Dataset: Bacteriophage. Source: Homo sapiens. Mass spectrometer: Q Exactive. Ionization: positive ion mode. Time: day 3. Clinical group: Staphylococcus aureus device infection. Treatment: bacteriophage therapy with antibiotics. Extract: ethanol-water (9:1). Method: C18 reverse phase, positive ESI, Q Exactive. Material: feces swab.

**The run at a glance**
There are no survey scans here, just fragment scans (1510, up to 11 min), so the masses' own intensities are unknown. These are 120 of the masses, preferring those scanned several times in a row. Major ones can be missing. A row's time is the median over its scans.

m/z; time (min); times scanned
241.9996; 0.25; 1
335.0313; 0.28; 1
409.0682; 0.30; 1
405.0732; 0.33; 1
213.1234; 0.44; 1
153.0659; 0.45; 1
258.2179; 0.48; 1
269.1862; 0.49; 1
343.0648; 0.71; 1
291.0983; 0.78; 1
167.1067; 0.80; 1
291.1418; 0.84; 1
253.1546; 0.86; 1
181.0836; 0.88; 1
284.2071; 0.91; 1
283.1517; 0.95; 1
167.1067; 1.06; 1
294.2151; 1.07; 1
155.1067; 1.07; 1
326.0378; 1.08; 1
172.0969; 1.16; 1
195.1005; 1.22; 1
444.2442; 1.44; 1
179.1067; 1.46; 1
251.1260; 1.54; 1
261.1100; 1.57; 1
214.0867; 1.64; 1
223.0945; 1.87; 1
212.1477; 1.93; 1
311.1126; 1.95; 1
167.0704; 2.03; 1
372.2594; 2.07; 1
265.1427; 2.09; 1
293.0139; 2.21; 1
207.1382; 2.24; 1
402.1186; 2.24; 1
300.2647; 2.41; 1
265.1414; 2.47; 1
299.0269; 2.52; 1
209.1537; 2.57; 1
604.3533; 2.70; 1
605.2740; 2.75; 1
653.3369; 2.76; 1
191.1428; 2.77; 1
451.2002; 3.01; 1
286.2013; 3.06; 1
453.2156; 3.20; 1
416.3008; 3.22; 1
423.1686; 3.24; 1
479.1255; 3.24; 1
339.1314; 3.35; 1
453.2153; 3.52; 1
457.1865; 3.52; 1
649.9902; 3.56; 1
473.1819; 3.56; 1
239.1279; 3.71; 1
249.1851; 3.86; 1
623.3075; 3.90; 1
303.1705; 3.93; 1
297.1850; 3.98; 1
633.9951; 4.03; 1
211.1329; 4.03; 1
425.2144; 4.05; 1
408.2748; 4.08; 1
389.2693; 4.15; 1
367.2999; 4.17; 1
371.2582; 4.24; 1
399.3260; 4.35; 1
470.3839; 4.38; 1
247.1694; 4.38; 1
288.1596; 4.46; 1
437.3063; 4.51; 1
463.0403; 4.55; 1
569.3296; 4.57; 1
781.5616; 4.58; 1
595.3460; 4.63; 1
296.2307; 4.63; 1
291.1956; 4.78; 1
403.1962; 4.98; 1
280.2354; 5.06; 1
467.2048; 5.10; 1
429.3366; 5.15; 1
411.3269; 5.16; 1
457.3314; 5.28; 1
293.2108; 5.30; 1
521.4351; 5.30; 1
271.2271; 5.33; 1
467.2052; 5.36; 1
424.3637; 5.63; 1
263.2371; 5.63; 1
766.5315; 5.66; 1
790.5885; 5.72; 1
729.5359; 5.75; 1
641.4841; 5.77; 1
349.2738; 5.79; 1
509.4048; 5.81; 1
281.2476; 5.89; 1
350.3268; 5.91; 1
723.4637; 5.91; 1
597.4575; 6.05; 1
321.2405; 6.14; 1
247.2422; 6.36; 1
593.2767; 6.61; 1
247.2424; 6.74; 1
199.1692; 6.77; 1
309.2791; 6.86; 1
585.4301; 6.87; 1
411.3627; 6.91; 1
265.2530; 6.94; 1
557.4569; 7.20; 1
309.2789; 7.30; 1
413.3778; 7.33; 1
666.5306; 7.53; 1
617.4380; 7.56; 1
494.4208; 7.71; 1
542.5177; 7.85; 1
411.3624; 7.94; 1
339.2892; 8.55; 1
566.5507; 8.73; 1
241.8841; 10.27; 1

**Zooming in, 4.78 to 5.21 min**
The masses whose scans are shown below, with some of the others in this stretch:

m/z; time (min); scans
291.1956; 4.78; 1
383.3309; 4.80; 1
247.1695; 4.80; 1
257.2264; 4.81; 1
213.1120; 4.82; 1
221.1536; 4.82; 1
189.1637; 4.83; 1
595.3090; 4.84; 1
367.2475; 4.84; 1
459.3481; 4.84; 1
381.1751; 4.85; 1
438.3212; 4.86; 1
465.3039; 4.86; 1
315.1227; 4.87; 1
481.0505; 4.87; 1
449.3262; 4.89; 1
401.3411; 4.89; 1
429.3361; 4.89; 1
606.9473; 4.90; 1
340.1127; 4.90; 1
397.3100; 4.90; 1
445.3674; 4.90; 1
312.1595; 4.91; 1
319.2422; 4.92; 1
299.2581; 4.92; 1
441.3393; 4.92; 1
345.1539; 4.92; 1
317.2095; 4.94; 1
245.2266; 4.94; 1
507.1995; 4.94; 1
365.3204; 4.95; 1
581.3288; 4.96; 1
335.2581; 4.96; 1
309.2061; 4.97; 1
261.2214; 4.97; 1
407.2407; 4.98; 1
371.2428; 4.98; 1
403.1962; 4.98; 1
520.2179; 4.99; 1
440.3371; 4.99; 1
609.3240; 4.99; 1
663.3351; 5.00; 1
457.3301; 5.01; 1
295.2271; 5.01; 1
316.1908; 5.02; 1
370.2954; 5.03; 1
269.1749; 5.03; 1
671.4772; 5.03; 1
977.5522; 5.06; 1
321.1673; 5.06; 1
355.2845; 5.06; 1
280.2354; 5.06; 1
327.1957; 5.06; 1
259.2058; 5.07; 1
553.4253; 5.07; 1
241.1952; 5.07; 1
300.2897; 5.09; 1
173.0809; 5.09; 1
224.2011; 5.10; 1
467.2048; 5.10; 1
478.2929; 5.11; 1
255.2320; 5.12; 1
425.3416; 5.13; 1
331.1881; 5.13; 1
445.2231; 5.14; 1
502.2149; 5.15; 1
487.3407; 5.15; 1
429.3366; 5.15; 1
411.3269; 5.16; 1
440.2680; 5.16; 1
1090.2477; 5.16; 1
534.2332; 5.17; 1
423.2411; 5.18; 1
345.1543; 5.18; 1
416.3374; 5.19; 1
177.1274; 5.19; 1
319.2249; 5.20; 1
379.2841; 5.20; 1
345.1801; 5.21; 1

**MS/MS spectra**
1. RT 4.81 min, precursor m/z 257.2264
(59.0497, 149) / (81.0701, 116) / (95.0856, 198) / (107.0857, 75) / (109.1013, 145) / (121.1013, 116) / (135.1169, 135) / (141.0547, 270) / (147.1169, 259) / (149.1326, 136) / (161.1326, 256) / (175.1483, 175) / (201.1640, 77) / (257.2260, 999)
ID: Ion formula C19H29+; adduct and structure open.
Peak assignments: 81.0701 C6H9+ loss of C13H20 | 95.0856 C7H11+ loss of C12H18 | 107.0857 C8H11+ loss of C11H18 | 109.1013 C8H13+ loss of C11H16 | 121.1013 C9H13+ loss of C10H16 | 135.1169 C10H15+ loss of C9H14 | 147.1169 C11H15+ loss of C8H14 | 149.1326 C11H17+ loss of C8H12 | 161.1326 C12H17+ loss of C7H12 | 175.1483 C13H19+ loss of C6H10 | 201.1640 C15H21+ loss of C4H8 | 257.2260 C19H29+ precursor
Candidates, with the chance of each: Androstane-3,17-diol, CC12CCC3C(CCC4CC(O)CCC43C)C1CCC2O as [M+H-2H2O]+ (0.16) | CC12CCCC1C1CC=C3CC(O)CCC3(C)C1CC2 as [M+H-H2O]+ (0.09) | CC12CCCC=C1CCC1C2CCC2(C)C(O)CCC12 as [M+H-H2O]+ (0.09) | something else (0.66)

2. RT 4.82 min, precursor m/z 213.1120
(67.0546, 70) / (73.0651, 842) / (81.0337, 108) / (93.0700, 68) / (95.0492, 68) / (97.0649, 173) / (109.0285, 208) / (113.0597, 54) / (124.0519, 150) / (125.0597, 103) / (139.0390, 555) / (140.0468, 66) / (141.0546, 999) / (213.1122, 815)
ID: Ion C11H17O4+, likely [M+H]+ of C11H16O4; structure open.
Peak assignments: 67.0546 C5H7+ loss of C6H10O4 | 73.0651 C4H9O+ loss of C7H8O3 | 81.0337 C5H5O+ loss of C6H12O3 | 93.0700 C7H9+ loss of C4H8O4 | 95.0492 C6H7O+ loss of C5H10O3 | 97.0649 C6H9O+ loss of C5H8O3 | 109.0285 C6H5O2+ loss of C5H12O2 | 113.0597 C6H9O2+ loss of C5H8O2 | 124.0519 C7H8O2+• | 125.0597 C7H9O2+ loss of C4H8O2 | 139.0390 C7H7O3+ loss of C4H10O | 141.0546 C7H9O3+ loss of C4H8O | 213.1122 C11H17O4+ precursor

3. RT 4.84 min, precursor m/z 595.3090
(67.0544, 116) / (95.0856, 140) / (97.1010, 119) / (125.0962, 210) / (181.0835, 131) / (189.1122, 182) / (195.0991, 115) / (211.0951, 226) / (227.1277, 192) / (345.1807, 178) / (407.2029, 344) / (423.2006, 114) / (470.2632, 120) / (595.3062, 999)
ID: Low-mass fragments fit 125.0962 C8H13O+, 97.1010 C7H13+, 95.0856 C7H11+, 67.0544 C5H7+. Formula: undetermined. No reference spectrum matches.

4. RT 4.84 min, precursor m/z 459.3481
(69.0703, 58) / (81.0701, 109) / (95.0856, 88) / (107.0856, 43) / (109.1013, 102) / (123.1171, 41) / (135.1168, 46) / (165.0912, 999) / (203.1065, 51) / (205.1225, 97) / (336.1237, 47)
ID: Ion C29H47O4+, likely [M+H]+ of C29H46O4; structure open. Class: Prenol lipids.
Peak assignments: 69.0703 C5H9+ | 81.0701 C6H9+ | 95.0856 C7H11+ | 107.0856 C8H11+ | 109.1013 C8H13+ | 123.1171 C9H15+ | 135.1168 C10H15+ | 165.0912 C10H13O2+ | 203.1065 C13H15O2+ | 205.1225 C13H17O2+
Candidates for C29H46O4 [M+H]+, with the chance of each: CC(=CCCC(C)CCCC(C)CCCC1(C)CCc2c(C)c(O)c(C)c(C)c2O1)C(=O)O (in silico) (0.09) | Cc1c(C)c2c(c(C=O)c1O)CCC(C)(C(=O)CCC(C)CCCC(C)CCCC(C)C)O2 (0.07) | Cc1c(C)c2c(c(C)c1OCCCCC(=O)O)CCC(C)(C=CCC(C)CCCC(C)C)O2 (0.04) | something else (0.80)

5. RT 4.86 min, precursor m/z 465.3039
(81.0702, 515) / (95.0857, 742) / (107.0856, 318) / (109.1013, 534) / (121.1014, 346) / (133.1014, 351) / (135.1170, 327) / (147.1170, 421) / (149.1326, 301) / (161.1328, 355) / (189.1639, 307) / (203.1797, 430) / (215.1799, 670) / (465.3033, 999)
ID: Ion C27H45O4S+, likely [M+H-2H2O]+ of C27H48O6S; structure open. Class: Steroids and steroid derivatives.
Peak assignments: 81.0702 C6H9+ | 95.0857 C7H11+ | 107.0856 C8H11+ | 109.1013 C8H13+ | 121.1014 C9H13+ | 133.1014 C10H13+ | 135.1170 C10H15+ | 147.1170 C11H15+ | 149.1326 C11H17+ | 161.1328 C12H17+ | 189.1639 C14H21+ | 203.1797 C15H23+ | 215.1799 C16H23+ | 465.3033 C27H45O4S+ precursor
Candidates, with the chance of each: CC(CCCC(C)C1CCC2C3C(O)CC4CC(O)CCC4(C)C3CCC12C)COS(=O)(=O)O as [M+H-2H2O]+ (in silico) (0.10) | CC(C)=CCCC(C)C1CCC2C3CC=C4CC(OS(=O)(=O)O)CCC4(C)C3CCC12C as [M+H]+ (0.07) | CC(C)C(CCC(C)C1CCC2C3C(O)CC4CC(O)CCC4(C)C3CCC12C)OS(=O)(=O)O as [M+H-2H2O]+ (0.05) | something else (0.78)

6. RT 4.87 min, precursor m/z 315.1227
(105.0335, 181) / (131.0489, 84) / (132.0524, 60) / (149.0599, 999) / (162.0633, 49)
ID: Tentatively Diethylene glycol dibenzoate, O=C(OCCOCCOC(=O)c1ccccc1)c1ccccc1 (C18H18O5, [M+H]+). Class: Benzene and substituted derivatives.
Peak assignments: 105.0335 C7H5O+ | 131.0489 C9H7O+ loss of C9H12O4 | 149.0599 C9H9O2+ loss of C9H10O3
Candidates for C18H18O5 [M+H]+, with the chance of each: Diethylene glycol dibenzoate, O=C(OCCOCCOC(=O)c1ccccc1)c1ccccc1 (0.59) | something else (0.41)

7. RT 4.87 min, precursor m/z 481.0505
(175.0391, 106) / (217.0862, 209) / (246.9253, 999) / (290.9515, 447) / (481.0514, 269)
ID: Candidate ion formulas, none certain: C18H19NaO12P+ 0.32. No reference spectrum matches.

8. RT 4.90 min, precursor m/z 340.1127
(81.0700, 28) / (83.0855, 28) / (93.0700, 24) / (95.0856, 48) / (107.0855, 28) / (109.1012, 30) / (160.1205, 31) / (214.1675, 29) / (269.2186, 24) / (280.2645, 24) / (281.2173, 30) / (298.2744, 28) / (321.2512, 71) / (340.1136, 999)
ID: Low-mass fragments fit 109.1012 C8H13+, 107.0855 C8H11+, 95.0856 C7H11+, 93.0700 C7H9+, 83.0855 C6H11+, 81.0700 C6H9+. Formula: undetermined. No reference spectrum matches.

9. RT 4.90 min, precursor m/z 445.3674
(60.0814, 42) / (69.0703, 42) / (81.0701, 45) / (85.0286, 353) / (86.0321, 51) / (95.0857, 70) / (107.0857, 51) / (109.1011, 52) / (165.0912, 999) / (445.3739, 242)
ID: Ion C29H49O3+, likely [M+H]+ of C29H48O3; structure open.
Peak assignments: 69.0703 C5H9+ | 81.0701 C6H9+ | 85.0286 C4H5O2+ | 95.0857 C7H11+ | 107.0857 C8H11+ | 109.1011 C8H13+ | 165.0912 C10H13O2+

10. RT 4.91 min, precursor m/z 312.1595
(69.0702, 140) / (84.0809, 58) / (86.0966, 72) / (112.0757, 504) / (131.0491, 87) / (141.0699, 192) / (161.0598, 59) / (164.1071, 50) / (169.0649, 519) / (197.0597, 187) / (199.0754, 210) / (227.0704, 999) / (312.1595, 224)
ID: Likely Piperettine, O=C(C=CC=CC=Cc1ccc2c(c1)OCO2)N1CCCCC1 (C19H21NO3, [M+H]+). Class: Benzodioxoles.
Peak assignments: 69.0702 C5H9+ | 84.0809 C5H10N+ tetrahydropyridinium (piperidine type) | 86.0966 C5H12N+ (*N1CCCCC1) | 112.0757 C6H10NO+ (*C(=O)N1CCCCC1) | 131.0491 C9H7O+ loss of C10H15NO2 | 141.0699 C11H9+ loss of C8H13NO3 | 161.0598 C10H9O2+ loss of C9H13NO | 164.1071 C10H14NO+ (*C=CC=CC(=O)N1CCCCC1) | 169.0649 C12H9O+ loss of C7H13NO2 | 197.0597 C13H9O2+ loss of C6H13NO | 199.0754 C13H11O2+ (*C=CC=CC=Cc1ccc2c(c1)OCO2) | 227.0704 C14H11O3+ (*C(=O)C=CC=CC=Cc1ccc2c(c1)OCO2) | 312.1595 C19H22NO3+ precursor
Candidates for C19H21NO3 [M+H]+, with the chance of each: Piperettine, O=C(C=CC=CC=Cc1ccc2c(c1)OCO2)N1CCCCC1 (0.72) | something else (0.28)

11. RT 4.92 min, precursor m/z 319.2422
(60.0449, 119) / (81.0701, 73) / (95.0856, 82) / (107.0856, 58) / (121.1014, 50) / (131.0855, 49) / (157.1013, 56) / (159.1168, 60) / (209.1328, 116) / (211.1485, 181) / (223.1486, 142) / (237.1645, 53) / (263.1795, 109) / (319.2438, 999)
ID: Best ion formula, uncertain: C24H31+. The call may need more than this one scan.
Peak assignments: 81.0701 C6H9+ | 95.0856 C7H11+ | 107.0856 C8H11+ | 121.1014 C9H13+ loss of C15H18 | 131.0855 C10H11+ loss of C14H20 | 157.1013 C12H13+ loss of C12H18 | 159.1168 C12H15+ loss of C12H16 | 209.1328 C16H17+ loss of C8H14 | 211.1485 C16H19+ loss of C8H12 | 223.1486 C17H19+ loss of C7H12 | 237.1645 C18H21+ loss of C6H10 | 263.1795 C20H23+ loss of C4H8 | 319.2438 C24H31+ precursor

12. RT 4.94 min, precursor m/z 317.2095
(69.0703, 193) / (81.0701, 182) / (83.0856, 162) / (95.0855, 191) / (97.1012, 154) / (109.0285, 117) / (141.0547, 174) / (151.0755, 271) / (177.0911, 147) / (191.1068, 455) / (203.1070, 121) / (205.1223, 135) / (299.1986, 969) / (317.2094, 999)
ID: Mass differences fit H2O to 299.1986. Candidate ion formulas, none certain: C18H30NaO3+ 0.53. The first would be C18H30O3 as [M+Na]+. Under C18H30NaO3+: assigned ions: 299.1986 C18H28NaO2+, 205.1223 C13H17O2+, 191.1068 C12H15O2+, 177.0911 C11H13O2+, 151.0755 C9H11O2+, 141.0547 C7H9O3+, 109.0285 C6H5O2+, 97.1012 C7H13+, 95.0855 C7H11+, 83.0856 C6H11+, 81.0701 C6H9+, 69.0703 C5H9+. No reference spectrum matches.

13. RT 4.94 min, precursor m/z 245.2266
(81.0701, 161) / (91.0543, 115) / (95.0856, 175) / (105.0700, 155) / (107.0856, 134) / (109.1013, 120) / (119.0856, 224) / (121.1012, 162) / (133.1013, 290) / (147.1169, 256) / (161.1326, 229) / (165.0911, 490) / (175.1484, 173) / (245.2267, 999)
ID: Ion formula C18H29+; adduct and structure open.
Peak assignments: 81.0701 C6H9+ loss of C12H20 | 91.0543 C7H7+ loss of C11H22 | 95.0856 C7H11+ loss of C11H18 | 105.0700 C8H9+ loss of C10H20 | 107.0856 C8H11+ loss of C10H18 | 109.1013 C8H13+ loss of C10H16 | 119.0856 C9H11+ loss of C9H18 | 121.1012 C9H13+ loss of C9H16 | 133.1013 C10H13+ loss of C8H16 | 147.1169 C11H15+ loss of C7H14 | 161.1326 C12H17+ loss of C6H12 | 175.1484 C13H19+ loss of C5H10 | 245.2267 C18H29+ precursor
Candidates for C18H30O [M+H-H2O]+, with the chance of each: octadeca-7,9,12,15-tetraen-6-ol, CCC=CCC=CCC=CC=CC(O)CCCCC (0.35) | octadeca-3,6,10,12-tetraen-9-ol, CCC=CCC=CCC(O)C=CC=CCCCCC (0.06) | octadeca-4,6,9,12-tetraen-3-ol, CCCCCC=CCC=CCC=CC=CC(O)CC (0.04) | something else (0.55)

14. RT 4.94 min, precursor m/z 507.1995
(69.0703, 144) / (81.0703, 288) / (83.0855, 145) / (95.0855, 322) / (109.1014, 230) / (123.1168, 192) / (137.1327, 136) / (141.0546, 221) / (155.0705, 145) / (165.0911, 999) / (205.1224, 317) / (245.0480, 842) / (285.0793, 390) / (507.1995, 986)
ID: Low-mass fragments fit 165.0911 C10H13O2+, 155.0705 C8H11O3+, 141.0546 C7H9O3+, 137.1327 C10H17+, 123.1168 C9H15+, 109.1014 C8H13+, 95.0855 C7H11+, 83.0855 C6H11+, 81.0703 C6H9+, 69.0703 C5H9+. Formula: undetermined. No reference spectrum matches.

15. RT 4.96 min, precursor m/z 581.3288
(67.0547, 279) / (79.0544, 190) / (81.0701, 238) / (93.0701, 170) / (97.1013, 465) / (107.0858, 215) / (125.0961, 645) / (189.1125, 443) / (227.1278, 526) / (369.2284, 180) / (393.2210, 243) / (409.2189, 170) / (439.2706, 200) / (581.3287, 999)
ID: Low-mass fragments fit 125.0961 C8H13O+, 107.0858 C8H11+, 97.1013 C7H13+, 93.0701 C7H9+, 81.0701 C6H9+, 79.0544 C6H7+, 67.0547 C5H7+. Formula: undetermined. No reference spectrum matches.

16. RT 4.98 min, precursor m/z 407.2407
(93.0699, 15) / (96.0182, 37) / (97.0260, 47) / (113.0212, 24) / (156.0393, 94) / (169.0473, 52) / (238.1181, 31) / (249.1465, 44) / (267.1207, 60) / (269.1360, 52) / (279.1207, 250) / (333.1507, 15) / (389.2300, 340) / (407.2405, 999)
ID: Ion C21H36NaO6+, likely [M+Na]+ of C21H36O6; structure open.
Peak assignments: 93.0699 C7H9+ | 97.0260 C3H6NaO2+ | 113.0212 C3H6NaO3+ | 169.0473 C6H10NaO4+ | 249.1465 C13H22NaO3+ loss of C8H14O3 | 267.1207 C12H20NaO5+ loss of C9H16O | 269.1360 C12H22NaO5+ loss of C9H14O | 279.1207 C13H20NaO5+ loss of C8H16O | 389.2300 C21H34NaO5+ loss of H2O | 407.2405 C21H36NaO6+ precursor

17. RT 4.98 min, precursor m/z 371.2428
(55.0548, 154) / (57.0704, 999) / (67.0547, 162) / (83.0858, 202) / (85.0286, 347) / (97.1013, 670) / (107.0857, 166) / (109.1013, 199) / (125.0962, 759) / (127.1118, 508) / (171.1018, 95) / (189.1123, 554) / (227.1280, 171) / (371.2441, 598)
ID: Best ion formula, uncertain: C20H35O6+.
Peak assignments: 55.0548 C4H7+ | 57.0704 C4H9+ | 67.0547 C5H7+ | 83.0858 C6H11+ | 85.0286 C4H5O2+ | 97.1013 C7H13+ | 107.0857 C8H11+ | 109.1013 C8H13+ | 125.0962 C8H13O+ | 127.1118 C8H15O+ | 171.1018 C9H15O3+ | 189.1123 C9H17O4+ loss of C11H18O2 | 227.1280 C12H19O4+ loss of C8H16O2 | 371.2441 C20H35O6+ precursor

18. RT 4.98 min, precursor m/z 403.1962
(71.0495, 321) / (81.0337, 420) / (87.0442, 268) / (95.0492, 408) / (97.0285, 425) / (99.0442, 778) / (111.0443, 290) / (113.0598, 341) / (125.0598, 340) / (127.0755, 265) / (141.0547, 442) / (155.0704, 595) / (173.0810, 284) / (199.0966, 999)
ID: Candidate ion formulas, none certain: C19H31O9+ 0.88. The first would be C19H30O9 as [M+H]+. Under C19H31O9+: peaks explained: 199.0966 C10H15O4+, 173.0810 C8H13O4+, 155.0704 C8H11O3+, 141.0547 C7H9O3+, 127.0755 C7H11O2+, 125.0598 C7H9O2+, 113.0598 C6H9O2+, 111.0443 C6H7O2+, 99.0442 C5H7O2+, 97.0285 C5H5O2+, 95.0492 C6H7O+, 87.0442 C4H7O2+, 81.0337 C5H5O+, 71.0495 C4H7O+. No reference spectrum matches.

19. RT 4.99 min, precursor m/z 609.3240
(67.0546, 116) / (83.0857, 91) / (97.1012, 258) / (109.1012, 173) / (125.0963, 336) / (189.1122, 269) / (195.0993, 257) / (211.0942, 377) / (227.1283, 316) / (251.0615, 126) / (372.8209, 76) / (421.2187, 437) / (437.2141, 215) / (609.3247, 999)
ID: Ion formula C30H50NaO11+; adduct and structure open. This ion alone may not settle the call.
Peak assignments: 67.0546 C5H7+ | 83.0857 C6H11+ | 97.1012 C7H13+ | 109.1012 C8H13+ | 125.0963 C8H13O+ | 189.1122 C9H17O4+ | 195.0993 C9H16NaO3+ | 211.0942 C9H16NaO4+ | 227.1283 C12H19O4+ | 437.2141 C21H34NaO8+ loss of C9H16O3 | 609.3247 C30H50NaO11+ precursor

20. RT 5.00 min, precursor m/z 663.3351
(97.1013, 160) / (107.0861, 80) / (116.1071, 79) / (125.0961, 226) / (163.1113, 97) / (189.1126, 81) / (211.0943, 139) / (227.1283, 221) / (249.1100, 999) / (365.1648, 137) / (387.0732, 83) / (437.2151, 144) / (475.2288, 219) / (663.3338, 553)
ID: Best ion formula, uncertain: C33H52NaO12+. This ion alone may not settle the call.
Peak assignments: 97.1013 C7H13+ | 107.0861 C8H11+ | 125.0961 C8H13O+ | 163.1113 C11H15O+ | 189.1126 C9H17O4+ | 211.0943 C9H16NaO4+ | 227.1283 C12H19O4+ | 249.1100 C12H18NaO4+ | 437.2151 C21H34NaO8+ | 663.3338 C33H52NaO12+ precursor

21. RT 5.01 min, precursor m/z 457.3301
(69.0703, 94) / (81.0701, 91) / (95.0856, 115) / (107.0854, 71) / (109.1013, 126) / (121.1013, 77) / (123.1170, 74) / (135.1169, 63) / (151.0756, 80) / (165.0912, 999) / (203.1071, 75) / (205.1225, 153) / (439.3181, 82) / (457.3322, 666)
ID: Best ion formula, uncertain: C29H45O4+. Class: Prenol lipids.
Peak assignments: 69.0703 C5H9+ | 81.0701 C6H9+ | 95.0856 C7H11+ | 107.0854 C8H11+ | 109.1013 C8H13+ | 121.1013 C9H13+ | 123.1170 C9H15+ | 135.1169 C10H15+ | 151.0756 C9H11O2+ | 165.0912 C10H13O2+ | 203.1071 C13H15O2+ | 205.1225 C13H17O2+ | 457.3322 C29H45O4+ precursor
Candidates for C29H44O4 [M+H]+, with the chance of each: CC(=CCCC(C)=CCCC1(C)CCc2c(C)c(O)c(C)c(C)c2O1)CCC=C(CO)CO (0.27) | CC(=CCCC1(C)CCc2c(C)c(O)c(C)c(C)c2O1)CCC=C(C)CCCC(C)C(=O)O (in silico) (0.07) | something else (0.66)

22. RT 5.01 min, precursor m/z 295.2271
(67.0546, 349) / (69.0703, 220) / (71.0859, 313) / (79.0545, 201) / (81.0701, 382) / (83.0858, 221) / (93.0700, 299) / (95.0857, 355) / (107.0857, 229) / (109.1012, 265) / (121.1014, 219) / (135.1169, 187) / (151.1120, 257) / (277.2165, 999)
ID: Lipid FA 18:3;O (C18H30O3, [M+H]+), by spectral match.
Peak assignments: 67.0546 C5H7+ | 69.0703 C5H9+ | 71.0859 C5H11+ | 79.0545 C6H7+ | 81.0701 C6H9+ | 83.0858 C6H11+ | 93.0700 C7H9+ | 95.0857 C7H11+ | 107.0857 C8H11+ loss of C10H20O3 | 109.1012 C8H13+ loss of C10H18O3 | 121.1014 C9H13+ loss of C9H18O3 | 135.1169 C10H15+ loss of C8H16O3 | 151.1120 C10H15O+ loss of C8H16O2 | 277.2165 C18H29O2+ loss of H2O

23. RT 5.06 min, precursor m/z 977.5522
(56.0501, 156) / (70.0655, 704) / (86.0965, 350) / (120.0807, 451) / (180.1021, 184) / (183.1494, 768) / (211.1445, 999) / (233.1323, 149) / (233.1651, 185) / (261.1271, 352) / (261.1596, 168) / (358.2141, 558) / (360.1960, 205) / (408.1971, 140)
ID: Ion C51H77N8O9S+, likely [M+H]+ of C51H76N8O9S; structure open.
Peak assignments: 56.0501 C3H6N+ | 70.0655 C4H8N+ | 86.0965 C5H12N+ | 120.0807 C8H10N+ | 183.1494 C10H19N2O+ | 233.1651 C14H21N2O+ | 261.1596 C15H21N2O2+
Candidates for C51H76N8O9S [M+H]+, with the chance of each: Cyclolinopeptide E, CCC(C)C1NC(=O)C(Cc2ccccc2)NC(=O)C(C(C)CC)NC(=O)C2CCCN2C(=O)C(Cc2ccccc2)NC(=O)C(C(C)C)NC(=O)C(C(C)CC)NC(=O)C(CC[S+](C)[O-])NC1=O (0.19) | CCC(C)C1N=C(O)C(Cc2ccccc2)N=C(O)C(CC(C)C)N=C(O)C2CCCN2C(=O)C(Cc2ccccc2)N=C(O)C(C(C)C)N=C(O)C(CC(C)C)N=C(O)C(CC[S+](C)[O-])N=C1O (0.19) | something else (0.62)

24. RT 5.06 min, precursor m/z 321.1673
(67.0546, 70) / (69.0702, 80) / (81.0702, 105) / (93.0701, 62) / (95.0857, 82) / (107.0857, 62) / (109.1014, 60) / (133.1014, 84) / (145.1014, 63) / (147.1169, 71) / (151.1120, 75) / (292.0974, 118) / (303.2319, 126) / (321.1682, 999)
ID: Best ion formula, uncertain: C16H26NaO5+. The call may need more than this one scan.
Peak assignments: 67.0546 C5H7+ | 69.0702 C5H9+ | 81.0702 C6H9+ | 93.0701 C7H9+ | 95.0857 C7H11+ | 107.0857 C8H11+ | 109.1014 C8H13+ | 133.1014 C10H13+ loss of C6H13NaO5 | 145.1014 C11H13+ | 147.1169 C11H15+ loss of C5H11NaO5 | 151.1120 C10H15O+ loss of C6H11NaO4 | 321.1682 C16H26NaO5+ precursor
Candidates for C16H26O5 [M+Na]+, with the chance of each: CC1CCC2C(C)C(O)OC3OC4(C)CCC1C32COO4 (0.06) | Artemether, COC1OC2OC3(C)CCC4C(C)CCC(C1C)C24OO3 (0.04) | something else (0.90)

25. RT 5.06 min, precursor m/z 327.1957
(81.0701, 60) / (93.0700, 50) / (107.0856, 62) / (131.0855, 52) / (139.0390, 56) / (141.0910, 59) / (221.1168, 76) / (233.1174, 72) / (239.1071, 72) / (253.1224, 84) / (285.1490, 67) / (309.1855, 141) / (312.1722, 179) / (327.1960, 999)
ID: Ion formula C21H27O3+; adduct and structure open.
Peak assignments: 81.0701 C6H9+ | 93.0700 C7H9+ | 107.0856 C8H11+ | 131.0855 C10H11+ loss of C11H16O3 | 139.0390 C7H7O3+ loss of C14H20 | 141.0910 C8H13O2+ loss of C13H14O | 221.1168 C13H17O3+ loss of C8H10 | 233.1174 C14H17O3+ loss of C7H10 | 239.1071 C16H15O2+ loss of C5H12O | 253.1224 C17H17O2+ loss of C4H10O | 285.1490 C18H21O3+ loss of C3H6 | 309.1855 C21H25O2+ loss of H2O | 312.1722 C20H24O3+• | 327.1960 C21H27O3+ precursor

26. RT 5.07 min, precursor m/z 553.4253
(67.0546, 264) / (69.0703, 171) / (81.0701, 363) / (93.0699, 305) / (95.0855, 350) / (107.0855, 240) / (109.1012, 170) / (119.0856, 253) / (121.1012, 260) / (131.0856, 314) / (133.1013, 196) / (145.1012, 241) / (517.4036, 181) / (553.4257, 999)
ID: Best ion formula, uncertain: C36H57O4+.
Peak assignments: 67.0546 C5H7+ | 69.0703 C5H9+ | 81.0701 C6H9+ | 93.0699 C7H9+ | 95.0855 C7H11+ | 107.0855 C8H11+ | 109.1012 C8H13+ | 119.0856 C9H11+ | 121.1012 C9H13+ | 131.0856 C10H11+ | 133.1013 C10H13+ | 145.1012 C11H13+ | 517.4036 C36H53O2+ loss of 2 H2O | 553.4257 C36H57O4+ precursor

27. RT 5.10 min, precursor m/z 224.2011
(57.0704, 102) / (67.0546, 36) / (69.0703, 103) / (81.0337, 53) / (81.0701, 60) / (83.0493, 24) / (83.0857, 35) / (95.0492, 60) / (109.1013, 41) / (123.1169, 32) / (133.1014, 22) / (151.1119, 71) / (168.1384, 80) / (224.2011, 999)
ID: Pellitorine, C14H25NO, [M+H]+, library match (level 2). SMILES CCCCCC=CC=CC(=O)NCC(C)C.
Peak assignments: 57.0704 C4H9+ loss of C10H17NO | 67.0546 C5H7+ loss of C9H19NO | 69.0703 C5H9+ loss of C9H17NO | 81.0337 C5H5O+ loss of C9H21N | 81.0701 C6H9+ loss of C8H17NO | 83.0493 C5H7O+ loss of C9H19N | 83.0857 C6H11+ loss of C8H15NO | 95.0492 C6H7O+ loss of C8H19N | 109.1013 C8H13+ loss of C6H13NO | 123.1169 C9H15+ (*C=CC=CCCCCC) | 151.1119 C10H15O+ (*C(=O)C=CC=CCCCCC) | 168.1384 C10H18NO+ loss of C4H8 | 224.2011 C14H26NO+ precursor

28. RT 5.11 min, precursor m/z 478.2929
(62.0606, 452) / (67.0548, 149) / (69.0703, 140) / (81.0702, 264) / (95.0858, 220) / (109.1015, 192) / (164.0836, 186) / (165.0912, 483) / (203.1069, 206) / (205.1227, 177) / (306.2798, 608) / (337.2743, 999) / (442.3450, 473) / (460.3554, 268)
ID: Fragments are those of a lysophosphatidylethanolamine. Mass fits LPE 18:2, C23H44NO7P, as [M+H]+. Double-bond position and branching are not determined.
Peak assignments: 62.0606 C2H8NO+ | 67.0548 C5H7+ | 69.0703 C5H9+ | 81.0702 C6H9+ | 95.0858 C7H11+ | 109.1015 C8H13+ | 165.0912 C10H13O2+ | 203.1069 C13H15O2+ | 205.1227 C13H17O2+ | 306.2798 C20H36NO+ loss of C3H9O6P | 337.2743 C21H37O3+ loss of C2H8NO4P

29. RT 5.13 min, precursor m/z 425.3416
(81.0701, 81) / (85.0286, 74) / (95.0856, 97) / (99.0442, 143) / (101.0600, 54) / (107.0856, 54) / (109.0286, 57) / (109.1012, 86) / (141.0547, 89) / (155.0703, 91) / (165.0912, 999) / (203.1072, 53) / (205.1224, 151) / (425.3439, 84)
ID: Tentatively alpha-Tocotrienol, CC(C)=CCCC(C)=CCCC(C)=CCCC1(C)CCc2c(C)c(O)c(C)c(C)c2O1 (C29H44O2, [M+H]+).
Peak assignments: 81.0701 C6H9+ | 85.0286 C4H5O2+ | 95.0856 C7H11+ | 99.0442 C5H7O2+ | 101.0600 C5H9O2+ | 107.0856 C8H11+ | 109.0286 C6H5O2+ | 109.1012 C8H13+ | 165.0912 C10H13O2+ | 203.1072 C13H15O2+ | 205.1224 C13H17O2+ | 425.3439 C29H45O2+ precursor
Candidates for C29H44O2 [M+H]+, with the chance of each: alpha-Tocotrienol, CC(C)=CCCC(C)=CCCC(C)=CCCC1(C)CCc2c(C)c(O)c(C)c(C)c2O1 (0.61) | C=CC(=C(C)CCC=C(C)CCCC(C)C)C1(C)CCc2c(C)c(O)c(C)c(C)c2O1 (0.03) | something else (0.36)

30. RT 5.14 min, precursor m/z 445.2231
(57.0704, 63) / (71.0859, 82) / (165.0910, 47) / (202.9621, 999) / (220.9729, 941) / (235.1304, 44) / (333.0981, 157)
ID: Likely Docusate, CCCCC(CC)COC(=O)CC(C(=O)OCC(CC)CCCC)S(=O)(=O)O (C20H38O7S, [M+Na]+). Class: Fatty Acyls.
Peak assignments: 57.0704 C4H9+ (*CCCC) | 71.0859 C5H11+ | 165.0910 C10H13O2+ | 202.9621 C4H4NaO6S+ | 220.9729 C4H6NaO7S+ | 235.1304 C12H20NaO3+ | 333.0981 C12H22NaO7S+ loss of C8H16
Candidates for C20H38O7S [M+Na]+, with the chance of each: Docusate, CCCCC(CC)COC(=O)CC(C(=O)OCC(CC)CCCC)S(=O)(=O)O (0.89) | something else (0.11)

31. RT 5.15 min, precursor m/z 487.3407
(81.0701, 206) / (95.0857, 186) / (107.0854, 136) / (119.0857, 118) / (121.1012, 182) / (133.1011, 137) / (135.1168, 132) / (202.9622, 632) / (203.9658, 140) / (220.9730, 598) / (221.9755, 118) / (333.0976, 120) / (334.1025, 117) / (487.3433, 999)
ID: Low-mass fragments fit 135.1168 C10H15+, 133.1011 C10H13+, 121.1012 C9H13+, 119.0857 C9H11+, 107.0854 C8H11+, 95.0857 C7H11+, 81.0701 C6H9+. Formula: undetermined. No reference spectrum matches.

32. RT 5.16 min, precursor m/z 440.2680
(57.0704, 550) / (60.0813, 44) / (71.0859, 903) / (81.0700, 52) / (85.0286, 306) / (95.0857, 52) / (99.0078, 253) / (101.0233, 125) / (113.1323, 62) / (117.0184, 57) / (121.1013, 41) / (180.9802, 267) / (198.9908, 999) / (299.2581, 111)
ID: Elutes with scan 30, and together they fit one molecule, C20H38O7S, as [M+Na]+ there and [M+NH4]+ here. Tentatively Docusate, CCCCC(CC)COC(=O)CC(C(=O)OCC(CC)CCCC)S(=O)(=O)O (C20H38O7S, [M+NH4]+).
Peak assignments: 57.0704 C4H9+ | 71.0859 C5H11+ | 81.0700 C6H9+ | 85.0286 C4H5O2+ | 95.0857 C7H11+ | 99.0078 C4H3O3+ | 101.0233 C4H5O3+ | 113.1323 C8H17+ | 117.0184 C4H5O4+ | 121.1013 C9H13+ | 180.9802 C4H5O6S+ | 198.9908 C4H7O7S+ | 299.2581 C18H35O3+ loss of C2H7NO4S
Candidates for C20H38O7S [M+NH4]+, with the chance of each: Docusate, CCCCC(CC)COC(=O)CC(C(=O)OCC(CC)CCCC)S(=O)(=O)O (0.57) | 1,4-di(octan-3-yloxy)-1,4-dioxobutane-2-sulfonic acid, CCCCCC(CC)OC(=O)CC(C(=O)OC(CC)CCCCC)S(=O)(=O)O (0.12) | 1,4-di(octan-2-yloxy)-1,4-dioxobutane-2-sulfonic acid, CCCCCCC(C)OC(=O)CC(C(=O)OC(C)CCCCCC)S(=O)(=O)O (0.06) | 1,4-bis(6-methylheptoxy)-1,4-dioxobutane-2-sulfonic acid, CC(C)CCCCCOC(=O)CC(C(=O)OCCCCCC(C)C)S(=O)(=O)O (0.04) | CC(COC(=O)CC(C(=O)OCC(C)CC(C)(C)C)S(=O)(=O)O)CC(C)(C)C (0.04) | something else (0.17)

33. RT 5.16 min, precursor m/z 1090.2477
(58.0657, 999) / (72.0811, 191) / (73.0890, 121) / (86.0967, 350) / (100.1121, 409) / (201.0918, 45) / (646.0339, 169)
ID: Low-mass fragments fit 100.1121 C6H14N+, 86.0967 C5H12N+, 72.0811 C4H10N+. Formula: undetermined. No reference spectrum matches.

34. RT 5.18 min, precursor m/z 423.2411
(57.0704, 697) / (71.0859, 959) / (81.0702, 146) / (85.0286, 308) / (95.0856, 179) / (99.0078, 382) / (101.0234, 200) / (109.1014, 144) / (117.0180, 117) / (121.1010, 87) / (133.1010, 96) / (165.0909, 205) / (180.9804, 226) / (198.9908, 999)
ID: Comes out with scan 30, and together they fit one molecule, C20H38O7S, as [M+Na]+ there and [M+H]+ here. That would make the ion C20H39O7S+.
Peak assignments: 57.0704 C4H9+ | 71.0859 C5H11+ | 81.0702 C6H9+ | 85.0286 C4H5O2+ | 95.0856 C7H11+ | 99.0078 C4H3O3+ | 101.0234 C4H5O3+ | 109.1014 C8H13+ | 117.0180 C4H5O4+ | 121.1010 C9H13+ | 133.1010 C10H13+ | 165.0909 C10H13O2+ | 180.9804 C4H5O6S+ | 198.9908 C4H7O7S+

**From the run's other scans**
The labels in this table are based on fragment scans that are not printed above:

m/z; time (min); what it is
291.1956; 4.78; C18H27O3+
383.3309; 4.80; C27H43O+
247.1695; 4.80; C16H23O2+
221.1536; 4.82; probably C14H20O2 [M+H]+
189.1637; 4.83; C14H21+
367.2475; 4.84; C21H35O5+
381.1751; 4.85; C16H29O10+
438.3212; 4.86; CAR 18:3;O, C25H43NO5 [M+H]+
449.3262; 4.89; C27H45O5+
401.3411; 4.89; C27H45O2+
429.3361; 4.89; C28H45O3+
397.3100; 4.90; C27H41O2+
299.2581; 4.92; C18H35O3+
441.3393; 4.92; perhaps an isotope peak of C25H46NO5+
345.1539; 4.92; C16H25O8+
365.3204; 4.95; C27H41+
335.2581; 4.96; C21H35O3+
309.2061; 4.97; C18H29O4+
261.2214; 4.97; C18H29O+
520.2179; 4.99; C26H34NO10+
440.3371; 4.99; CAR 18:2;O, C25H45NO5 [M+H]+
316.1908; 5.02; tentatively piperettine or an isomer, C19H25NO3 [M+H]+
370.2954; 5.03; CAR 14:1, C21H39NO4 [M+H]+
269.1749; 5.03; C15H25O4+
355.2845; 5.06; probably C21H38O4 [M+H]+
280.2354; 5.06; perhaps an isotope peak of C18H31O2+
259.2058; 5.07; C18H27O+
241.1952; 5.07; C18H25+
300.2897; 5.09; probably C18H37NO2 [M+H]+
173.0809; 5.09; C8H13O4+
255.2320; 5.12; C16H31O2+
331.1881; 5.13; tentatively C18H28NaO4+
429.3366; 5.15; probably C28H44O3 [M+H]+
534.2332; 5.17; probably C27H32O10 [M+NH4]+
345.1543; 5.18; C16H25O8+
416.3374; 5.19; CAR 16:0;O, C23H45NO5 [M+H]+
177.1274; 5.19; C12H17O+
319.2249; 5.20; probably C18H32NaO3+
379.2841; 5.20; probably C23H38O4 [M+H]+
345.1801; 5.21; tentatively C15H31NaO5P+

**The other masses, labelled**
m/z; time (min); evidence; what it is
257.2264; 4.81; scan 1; C19H29+
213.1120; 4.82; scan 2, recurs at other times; probably C11H16O4 [M+H]+ (perhaps background, or a peak's tail)
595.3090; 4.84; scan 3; no label
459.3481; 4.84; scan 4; probably C29H46O4 [M+H]+
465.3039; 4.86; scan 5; probably C27H48O6S [M+H-2H2O]+
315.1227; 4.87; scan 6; tentatively Diethylene glycol dibenzoate, C18H18O5 [M+H]+, usually a lab contaminant
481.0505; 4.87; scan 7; no label
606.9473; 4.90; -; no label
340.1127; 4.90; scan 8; no label
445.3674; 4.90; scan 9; probably C29H48O3 [M+H]+
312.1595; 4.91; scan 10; likely Piperettine, C19H21NO3 [M+H]+
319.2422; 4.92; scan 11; tentatively C24H31+
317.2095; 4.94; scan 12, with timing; probably [M+Na]+ of the molecule that gives 295.2271 (putatively FA 18:3;O)
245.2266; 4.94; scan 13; C18H29+
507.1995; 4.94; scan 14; no label
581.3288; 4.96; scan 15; no label
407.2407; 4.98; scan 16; probably C21H36O6 [M+Na]+
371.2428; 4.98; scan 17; tentatively C20H35O6+
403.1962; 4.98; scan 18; no label
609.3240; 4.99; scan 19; probably C30H50NaO11+
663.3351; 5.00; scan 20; tentatively C33H52NaO12+
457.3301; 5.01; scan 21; tentatively C29H45O4+
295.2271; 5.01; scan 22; putatively FA 18:3;O, C18H30O3 [M+H]+
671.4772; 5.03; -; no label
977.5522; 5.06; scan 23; probably C51H76N8O9S [M+H]+
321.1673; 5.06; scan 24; tentatively C16H26NaO5+
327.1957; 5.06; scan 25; C21H27O3+
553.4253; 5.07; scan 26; tentatively C36H57O4+
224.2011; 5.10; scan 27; putatively Pellitorine, C14H25NO [M+H]+
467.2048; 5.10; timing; probably [M+2Na-H]+ of the molecule that gives 445.2231 (likely Docusate), usually a lab contaminant
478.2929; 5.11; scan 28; LPE 18:2, C23H44NO7P [M+H]+
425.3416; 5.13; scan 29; tentatively alpha-Tocotrienol, C29H44O2 [M+H]+
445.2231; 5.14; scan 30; likely Docusate, C20H38O7S [M+Na]+, usually a lab contaminant
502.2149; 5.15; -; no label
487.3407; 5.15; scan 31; no label
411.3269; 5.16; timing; probably [M+H-H2O]+ of the molecule that gives 429.3366 (C28H44O3)
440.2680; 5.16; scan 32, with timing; probably [M+NH4]+ of the molecule that gives 445.2231 (likely Docusate), usually a lab contaminant
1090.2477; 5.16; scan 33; no label
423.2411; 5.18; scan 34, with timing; probably [M+H]+ of the molecule that gives 445.2231 (likely Docusate), usually a lab contaminant

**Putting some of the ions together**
- At 5.01 min, 2 masses probably come from one molecule, putatively FA 18:3;O (C18H30O3): 295.2271 [M+H]+ and 317.2095 [M+Na]+.
- At 5.14 min, 4 masses probably come from one molecule, likely Docusate (C20H38O7S), usually a lab contaminant: 445.2231 [M+Na]+, 423.2411 [M+H]+, 440.2680 [M+NH4]+ and 467.2048 [M+2Na-H]+.
- At 5.15 min, 2 masses probably come from one molecule, C28H44O3: 429.3366 [M+H]+ and 411.3269 [M+H-H2O]+.